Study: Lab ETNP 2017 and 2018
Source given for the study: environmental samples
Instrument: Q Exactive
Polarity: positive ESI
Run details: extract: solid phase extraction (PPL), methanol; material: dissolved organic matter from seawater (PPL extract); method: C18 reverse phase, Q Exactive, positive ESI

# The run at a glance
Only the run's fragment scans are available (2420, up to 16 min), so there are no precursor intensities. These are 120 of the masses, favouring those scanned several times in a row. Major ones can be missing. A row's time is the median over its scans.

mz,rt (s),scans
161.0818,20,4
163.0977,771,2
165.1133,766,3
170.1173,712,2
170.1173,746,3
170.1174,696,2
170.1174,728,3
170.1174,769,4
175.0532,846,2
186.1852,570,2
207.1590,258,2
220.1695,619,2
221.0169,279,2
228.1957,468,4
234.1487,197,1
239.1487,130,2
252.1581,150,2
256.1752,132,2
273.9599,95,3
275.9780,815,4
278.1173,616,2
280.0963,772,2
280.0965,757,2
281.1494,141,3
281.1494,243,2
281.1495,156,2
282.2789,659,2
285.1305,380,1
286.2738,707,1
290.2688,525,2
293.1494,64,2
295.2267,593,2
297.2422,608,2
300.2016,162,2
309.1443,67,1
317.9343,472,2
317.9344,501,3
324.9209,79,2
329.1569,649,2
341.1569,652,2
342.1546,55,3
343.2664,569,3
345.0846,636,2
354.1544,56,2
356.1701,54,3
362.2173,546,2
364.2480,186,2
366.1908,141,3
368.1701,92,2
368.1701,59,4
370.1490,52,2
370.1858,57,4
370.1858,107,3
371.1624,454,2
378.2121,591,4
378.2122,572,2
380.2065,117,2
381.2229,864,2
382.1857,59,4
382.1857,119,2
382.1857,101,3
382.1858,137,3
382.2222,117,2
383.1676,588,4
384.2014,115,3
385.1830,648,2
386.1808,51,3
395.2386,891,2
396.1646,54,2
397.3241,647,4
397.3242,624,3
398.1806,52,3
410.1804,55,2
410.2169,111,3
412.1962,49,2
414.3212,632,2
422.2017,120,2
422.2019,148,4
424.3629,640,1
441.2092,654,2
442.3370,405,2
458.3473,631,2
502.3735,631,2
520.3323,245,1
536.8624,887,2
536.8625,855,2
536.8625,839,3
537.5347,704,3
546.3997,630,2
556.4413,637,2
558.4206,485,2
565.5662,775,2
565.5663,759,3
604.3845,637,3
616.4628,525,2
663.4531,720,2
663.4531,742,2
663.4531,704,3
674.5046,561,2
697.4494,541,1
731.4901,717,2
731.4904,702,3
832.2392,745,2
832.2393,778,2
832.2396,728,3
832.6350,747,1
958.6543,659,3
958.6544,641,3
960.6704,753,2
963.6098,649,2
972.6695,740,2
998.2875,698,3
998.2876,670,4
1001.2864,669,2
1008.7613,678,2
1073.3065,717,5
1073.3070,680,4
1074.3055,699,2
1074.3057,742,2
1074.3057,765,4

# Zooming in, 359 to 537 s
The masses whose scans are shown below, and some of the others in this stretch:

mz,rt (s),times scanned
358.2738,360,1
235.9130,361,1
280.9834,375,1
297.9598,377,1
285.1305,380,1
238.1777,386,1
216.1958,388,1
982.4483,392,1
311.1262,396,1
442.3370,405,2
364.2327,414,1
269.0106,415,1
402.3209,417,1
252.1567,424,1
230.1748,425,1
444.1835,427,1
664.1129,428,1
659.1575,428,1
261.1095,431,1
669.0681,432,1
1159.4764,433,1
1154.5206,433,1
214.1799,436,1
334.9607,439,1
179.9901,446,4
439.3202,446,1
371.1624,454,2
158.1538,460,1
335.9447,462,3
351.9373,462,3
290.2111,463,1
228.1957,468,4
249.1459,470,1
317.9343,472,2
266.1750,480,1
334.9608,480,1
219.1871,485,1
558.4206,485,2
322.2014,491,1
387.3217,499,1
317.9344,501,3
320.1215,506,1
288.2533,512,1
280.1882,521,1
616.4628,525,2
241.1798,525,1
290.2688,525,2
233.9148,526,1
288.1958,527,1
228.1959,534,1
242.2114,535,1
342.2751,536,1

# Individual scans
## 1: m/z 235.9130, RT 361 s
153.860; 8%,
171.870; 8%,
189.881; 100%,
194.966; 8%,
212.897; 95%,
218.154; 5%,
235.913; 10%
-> Reads as inorganic or metal-containing ion. (p = 0.80)

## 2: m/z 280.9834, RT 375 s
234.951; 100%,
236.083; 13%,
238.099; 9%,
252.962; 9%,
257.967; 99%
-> Reads as inorganic or metal-containing ion. (p = 0.80)

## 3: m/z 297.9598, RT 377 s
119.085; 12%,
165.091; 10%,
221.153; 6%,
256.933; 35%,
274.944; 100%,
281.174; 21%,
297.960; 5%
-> No formula scored well. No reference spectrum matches.

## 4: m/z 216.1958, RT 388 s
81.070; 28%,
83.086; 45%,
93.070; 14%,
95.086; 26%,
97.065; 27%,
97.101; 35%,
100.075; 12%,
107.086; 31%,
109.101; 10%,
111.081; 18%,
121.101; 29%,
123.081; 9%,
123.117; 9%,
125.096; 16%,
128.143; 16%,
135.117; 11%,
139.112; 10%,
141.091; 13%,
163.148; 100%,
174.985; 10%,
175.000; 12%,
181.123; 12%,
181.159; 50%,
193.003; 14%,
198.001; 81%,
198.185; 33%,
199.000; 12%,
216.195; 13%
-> C12H26NO2+; most likely C12H25NO2 as [M+H]+. No structure assigned. (p = 0.86).
Ranked candidates for C12H25NO2 [M+H]+:
  12-hydroxydodecanamide, NC(=O)CCCCCCCCCCCO 0.16
  12-Aminododecanoic acid, NCCCCCCCCCCCC(=O)O 0.04
  none of these 0.80
Assigned peaks:
  216.195 C12H26NO2+ (precursor)
  198.185 C12H24NO+ (loss of H2O)
  181.159 C12H21O+ (loss of H2O + NH3)
  163.148 C12H19+ (loss of 2 H2O + NH3)
  139.112 C9H15O+
  135.117 C10H15+
  128.143 C8H18N+ (loss of C4H8O2)
  123.117 C9H15+
  121.101 C9H13+
  111.081 C7H11O+
  109.101 C8H13+
  107.086 C8H11+
  100.075 C5H10NO+
  97.101 C7H13+
  97.065 C6H9O+
  95.086 C7H11+
  93.070 C7H9+
  83.086 C6H11+
  81.070 C6H9+

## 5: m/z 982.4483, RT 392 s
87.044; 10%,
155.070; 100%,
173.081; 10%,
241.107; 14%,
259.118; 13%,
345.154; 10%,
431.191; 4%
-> C44H72NO23+; most likely C44H68O23 as [M+NH4]+. No structure assigned. (p = 0.87).
Ranked candidates for C44H68O23 [M+NH4]+:
  CC(O)CC(=O)OC(C)CC(=O)OC(C)CC(=O)OC(C)CC(=O)OC(C)CC(=O)OC(C)CC(=O)OC(C)CC(=O)OC(C)CC(=O)OC(C)CC(=O)OC(C)CC(=O)OC(C)CC(=O)O (in silico) 0.20
  none of these 0.80
Assigned peaks:
  431.191 C20H31O10+
  345.154 C16H25O8+
  259.118 C12H19O6+
  241.107 C12H17O5+
  173.081 C8H13O4+
  155.070 C8H11O3+
  87.044 C4H7O2+

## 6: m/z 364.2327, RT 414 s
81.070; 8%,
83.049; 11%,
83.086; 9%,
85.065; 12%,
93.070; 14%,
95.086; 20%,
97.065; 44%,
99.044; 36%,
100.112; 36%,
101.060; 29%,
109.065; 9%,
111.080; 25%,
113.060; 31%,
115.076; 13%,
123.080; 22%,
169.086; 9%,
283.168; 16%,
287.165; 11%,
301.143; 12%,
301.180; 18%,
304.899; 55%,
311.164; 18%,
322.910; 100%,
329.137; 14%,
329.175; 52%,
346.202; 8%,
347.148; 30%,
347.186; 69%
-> Tentative composition C17H34NO7+. Another ion of the same compound would help confirm this.

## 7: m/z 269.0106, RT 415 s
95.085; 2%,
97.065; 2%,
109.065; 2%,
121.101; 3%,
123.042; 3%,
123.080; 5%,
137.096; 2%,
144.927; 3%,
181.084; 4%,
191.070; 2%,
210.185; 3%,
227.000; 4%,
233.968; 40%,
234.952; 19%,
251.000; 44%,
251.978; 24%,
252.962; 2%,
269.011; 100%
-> Precursor loses H2O to 251.000. No formula scored well. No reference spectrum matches.

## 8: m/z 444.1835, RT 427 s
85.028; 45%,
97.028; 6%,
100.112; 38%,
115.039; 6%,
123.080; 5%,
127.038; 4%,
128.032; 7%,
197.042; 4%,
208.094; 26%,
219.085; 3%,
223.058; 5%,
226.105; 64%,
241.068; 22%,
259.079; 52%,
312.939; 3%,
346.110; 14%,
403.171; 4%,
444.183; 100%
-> C18H31NNaO10+; most likely C18H31NO10 as [M+Na]+. No structure assigned. (p = 0.76).
Assigned peaks:
  444.183 C18H31NNaO10+ (precursor)
  259.079 C9H16NaO7+
  241.068 C9H14NaO6+
  226.105 C9H17NNaO4+
  223.058 C9H12NaO5+
  219.085 C9H15O6+
  208.094 C9H15NNaO3+
  197.042 C7H10NaO5+
  128.032 C3H7NNaO3+
  127.038 C6H7O3+
  123.080 C8H11O+
  115.039 C5H7O3+
  100.112 C6H14N+
  97.028 C5H5O2+
  85.028 C4H5O2+

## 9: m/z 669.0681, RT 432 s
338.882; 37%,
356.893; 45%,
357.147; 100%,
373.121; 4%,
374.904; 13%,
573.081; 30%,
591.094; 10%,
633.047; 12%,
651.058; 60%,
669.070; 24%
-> Precursor loses H2O to 651.058, 2 H2O to 633.047. No formula scored well. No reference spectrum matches.

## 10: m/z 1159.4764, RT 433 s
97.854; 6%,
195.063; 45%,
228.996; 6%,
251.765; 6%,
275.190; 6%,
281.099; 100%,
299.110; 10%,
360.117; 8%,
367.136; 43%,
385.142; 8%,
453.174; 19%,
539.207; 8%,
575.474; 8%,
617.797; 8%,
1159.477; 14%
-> C52H80NaO27+; most likely C52H80O27 as [M+Na]+. No structure assigned. Another ion of the same compound would help confirm this. (p = 0.82).
Assigned peaks:
  1159.477 C52H80NaO27+ (precursor)
  453.174 C20H30NaO10+
  385.142 C25H21O4+
  367.136 C16H24NaO8+
  299.110 C12H20NaO7+
  281.099 C12H18NaO6+
  228.996 C6H6NaO8+
  195.063 C8H12NaO4+

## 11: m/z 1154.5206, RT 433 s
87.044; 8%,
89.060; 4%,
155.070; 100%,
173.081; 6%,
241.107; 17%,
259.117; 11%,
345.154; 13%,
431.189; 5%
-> Comes out with scan 10, and the two masses fit one molecule, C52H80O27, as [M+Na]+ there and [M+NH4]+ here. That would make the ion C52H84NO27+.
Ranked candidates for C52H80O27 [M+NH4]+:
  CC(O)CC(=O)OC(C)CC(=O)OC(C)CC(=O)OC(C)CC(=O)OC(C)CC(=O)OC(C)CC(=O)OC(C)CC(=O)OC(C)CC(=O)OC(C)CC(=O)OC(C)CC(=O)OC(C)CC(=O)OC(C)CC(=O)OC(C)CC(=O)O (in silico) 0.19
  none of these 0.81
Assigned peaks:
  345.154 C16H25O8+
  259.117 C12H19O6+
  241.107 C12H17O5+
  173.081 C8H13O4+
  155.070 C8H11O3+
  89.060 C4H9O2+
  87.044 C4H7O2+

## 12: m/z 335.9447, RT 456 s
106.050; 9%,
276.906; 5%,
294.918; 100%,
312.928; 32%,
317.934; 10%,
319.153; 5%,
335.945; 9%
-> Reads as inorganic or metal-containing ion. (p = 0.80)

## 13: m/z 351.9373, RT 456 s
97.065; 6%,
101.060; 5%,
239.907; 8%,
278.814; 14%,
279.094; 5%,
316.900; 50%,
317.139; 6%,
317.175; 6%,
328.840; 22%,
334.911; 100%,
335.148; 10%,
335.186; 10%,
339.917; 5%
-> Reads as inorganic or metal-containing ion. This scan alone may not settle the call. (p = 0.78)

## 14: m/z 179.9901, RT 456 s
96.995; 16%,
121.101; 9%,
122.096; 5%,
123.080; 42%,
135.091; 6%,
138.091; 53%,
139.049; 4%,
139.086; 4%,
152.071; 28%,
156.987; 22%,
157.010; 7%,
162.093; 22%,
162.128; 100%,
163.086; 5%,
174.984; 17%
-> No formula scored well. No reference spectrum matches.

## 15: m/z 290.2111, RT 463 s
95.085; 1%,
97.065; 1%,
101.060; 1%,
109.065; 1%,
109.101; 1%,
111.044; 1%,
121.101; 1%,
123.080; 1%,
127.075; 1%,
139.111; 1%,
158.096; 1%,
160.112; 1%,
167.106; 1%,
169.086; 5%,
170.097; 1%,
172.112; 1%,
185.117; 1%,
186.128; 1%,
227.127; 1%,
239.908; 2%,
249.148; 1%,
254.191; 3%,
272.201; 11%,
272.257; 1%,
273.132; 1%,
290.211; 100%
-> C18H28NO2+; most likely C18H27NO2 as [M+H]+. No structure assigned. (p = 0.77).
Assigned peaks:
  290.211 C18H28NO2+ (precursor)
  272.201 C18H26NO+ (loss of H2O)
  254.191 C18H24N+ (loss of 2 H2O)
  186.128 C13H16N+
  172.112 C12H14N+
  167.106 C10H15O2+
  160.112 C11H14N+
  158.096 C11H12N+
  139.111 C9H15O+
  127.075 C7H11O2+
  123.080 C8H11O+
  121.101 C9H13+
  111.044 C6H7O2+
  109.101 C8H13+
  109.065 C7H9O+
  101.060 C5H9O2+
  97.065 C6H9O+
  95.085 C7H11+

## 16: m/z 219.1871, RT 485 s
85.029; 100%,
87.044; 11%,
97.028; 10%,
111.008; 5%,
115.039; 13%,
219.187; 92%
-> No formula scored well. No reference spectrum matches.

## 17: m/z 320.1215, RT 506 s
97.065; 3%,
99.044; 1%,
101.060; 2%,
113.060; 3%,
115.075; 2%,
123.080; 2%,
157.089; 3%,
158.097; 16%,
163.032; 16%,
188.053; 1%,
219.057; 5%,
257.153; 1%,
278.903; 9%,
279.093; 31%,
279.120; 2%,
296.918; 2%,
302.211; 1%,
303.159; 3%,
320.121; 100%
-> Low-mass fragments fit 123.080 C8H11O+, 115.075 C6H11O2+, 113.060 C6H9O2+, 101.060 C5H9O2+, 97.065 C6H9O+. No formula scored well. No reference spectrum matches.

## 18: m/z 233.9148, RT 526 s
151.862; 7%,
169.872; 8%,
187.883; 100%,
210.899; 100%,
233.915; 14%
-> Reads as inorganic or metal-containing ion. (p = 0.80)

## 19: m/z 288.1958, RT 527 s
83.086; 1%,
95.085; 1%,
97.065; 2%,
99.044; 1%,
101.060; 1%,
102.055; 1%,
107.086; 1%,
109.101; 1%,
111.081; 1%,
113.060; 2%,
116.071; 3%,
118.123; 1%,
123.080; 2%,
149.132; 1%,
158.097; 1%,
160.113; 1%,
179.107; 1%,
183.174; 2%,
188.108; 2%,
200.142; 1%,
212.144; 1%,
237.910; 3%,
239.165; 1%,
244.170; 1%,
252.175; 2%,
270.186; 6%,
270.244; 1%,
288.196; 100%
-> Tentative composition C18H26NO2+. (p = 0.88).
Assigned peaks:
  288.196 C18H26NO2+ (precursor)
  270.186 C18H24NO+ (loss of H2O)
  252.175 C18H22N+ (loss of 2 H2O)
  244.170 C16H22NO+ (loss of C2H4O)
  212.144 C15H18N+ (loss of C3H8O2)
  188.108 C12H14NO+
  183.174 C12H23O+
  179.107 C11H15O2+
  160.113 C11H14N+
  158.097 C11H12N+
  149.132 C11H17+
  123.080 C8H11O+
  118.123 C6H16NO+
  116.071 C5H10NO2+
  113.060 C6H9O2+
  111.081 C7H11O+
  109.101 C8H13+
  107.086 C8H11+
  102.055 C4H8NO2+
  101.060 C5H9O2+
  99.044 C5H7O2+
  97.065 C6H9O+
  95.085 C7H11+
  83.086 C6H11+

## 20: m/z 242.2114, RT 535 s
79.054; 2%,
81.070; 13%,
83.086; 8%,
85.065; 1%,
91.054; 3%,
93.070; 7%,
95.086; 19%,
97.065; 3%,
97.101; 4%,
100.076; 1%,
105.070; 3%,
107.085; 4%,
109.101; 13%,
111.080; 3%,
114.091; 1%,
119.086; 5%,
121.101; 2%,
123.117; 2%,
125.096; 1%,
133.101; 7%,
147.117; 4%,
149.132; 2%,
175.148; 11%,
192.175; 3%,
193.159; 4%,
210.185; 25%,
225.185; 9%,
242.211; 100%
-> Composition C14H28NO2+; not identified further. (p = 1.00).
Assigned peaks:
  242.211 C14H28NO2+ (precursor)
  225.185 C14H25O2+ (loss of NH3)
  210.185 C13H24NO+ (loss of CH4O)
  193.159 C13H21O+
  192.175 C13H22N+
  175.148 C13H19+
  149.132 C11H17+
  147.117 C11H15+
  133.101 C10H13+
  125.096 C8H13O+
  123.117 C9H15+
  121.101 C9H13+
  119.086 C9H11+
  114.091 C6H12NO+
  111.080 C7H11O+
  109.101 C8H13+
  107.085 C8H11+
  105.070 C8H9+
  100.076 C5H10NO+
  97.101 C7H13+
  97.065 C6H9O+
  95.086 C7H11+
  93.070 C7H9+
  91.054 C7H7+
  85.065 C5H9O+
  83.086 C6H11+
  81.070 C6H9+
  79.054 C6H7+

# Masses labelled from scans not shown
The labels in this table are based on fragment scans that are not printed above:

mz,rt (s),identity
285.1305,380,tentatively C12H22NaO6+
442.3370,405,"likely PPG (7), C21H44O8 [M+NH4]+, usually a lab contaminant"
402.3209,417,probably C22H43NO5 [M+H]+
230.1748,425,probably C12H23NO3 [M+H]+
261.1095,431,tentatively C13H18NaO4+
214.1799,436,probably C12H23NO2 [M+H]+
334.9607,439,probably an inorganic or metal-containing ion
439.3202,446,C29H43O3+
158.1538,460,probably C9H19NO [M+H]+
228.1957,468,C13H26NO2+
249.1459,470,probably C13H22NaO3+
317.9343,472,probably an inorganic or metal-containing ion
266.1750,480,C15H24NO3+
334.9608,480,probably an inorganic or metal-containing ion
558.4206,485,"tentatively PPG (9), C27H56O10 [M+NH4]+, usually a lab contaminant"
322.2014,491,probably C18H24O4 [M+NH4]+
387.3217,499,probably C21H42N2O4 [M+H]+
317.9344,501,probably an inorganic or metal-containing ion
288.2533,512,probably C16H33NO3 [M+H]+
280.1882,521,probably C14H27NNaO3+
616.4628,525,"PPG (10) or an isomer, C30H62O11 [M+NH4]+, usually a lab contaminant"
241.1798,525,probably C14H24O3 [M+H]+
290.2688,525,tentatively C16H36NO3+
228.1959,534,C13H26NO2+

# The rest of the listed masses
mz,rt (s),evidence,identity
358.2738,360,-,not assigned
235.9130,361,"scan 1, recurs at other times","probably an inorganic or metal-containing ion (perhaps background, or a peak's tail)"
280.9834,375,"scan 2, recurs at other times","probably an inorganic or metal-containing ion (perhaps background, or a peak's tail)"
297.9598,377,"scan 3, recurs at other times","not assigned (perhaps background, or a peak's tail)"
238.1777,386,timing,probably [M+Na]+ of the molecule that gives 216.1958 (C12H25NO2)
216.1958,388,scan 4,probably C12H25NO2 [M+H]+
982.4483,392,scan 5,probably C44H68O23 [M+NH4]+
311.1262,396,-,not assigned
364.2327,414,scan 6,tentatively C17H34NO7+
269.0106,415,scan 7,not assigned
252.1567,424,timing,probably [M+Na]+ of the molecule that gives 230.1748 (C12H23NO3)
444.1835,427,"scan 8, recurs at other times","probably C18H31NO10 [M+Na]+ (perhaps background, or a peak's tail)"
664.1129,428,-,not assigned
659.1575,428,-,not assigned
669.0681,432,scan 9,not assigned
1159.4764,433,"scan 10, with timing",probably [M+Na]+ of the molecule that gives 1154.5206 (C52H80O27)
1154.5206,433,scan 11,probably C52H80O27 [M+NH4]+
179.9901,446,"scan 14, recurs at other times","not assigned (perhaps background, or a peak's tail)"
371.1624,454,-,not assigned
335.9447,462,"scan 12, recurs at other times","probably an inorganic or metal-containing ion (perhaps background, or a peak's tail)"
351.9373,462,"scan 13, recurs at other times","probably an inorganic or metal-containing ion (perhaps background, or a peak's tail)"
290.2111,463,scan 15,probably C18H27NO2 [M+H]+
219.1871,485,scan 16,not assigned
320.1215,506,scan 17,not assigned
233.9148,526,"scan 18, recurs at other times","probably an inorganic or metal-containing ion (perhaps background, or a peak's tail)"
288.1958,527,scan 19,tentatively C18H26NO2+
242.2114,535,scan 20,C14H28NO2+
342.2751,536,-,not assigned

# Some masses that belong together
- At 388 s, 2 masses probably come from one molecule, C12H25NO2: 216.1958 [M+H]+ and 238.1777 [M+Na]+.
- At 425 s, 2 masses probably come from one molecule, C12H23NO3: 230.1748 [M+H]+ and 252.1567 [M+Na]+.
- At 433 s, 2 masses probably come from one molecule, C52H80O27: 1154.5206 [M+NH4]+ and 1159.4764 [M+Na]+.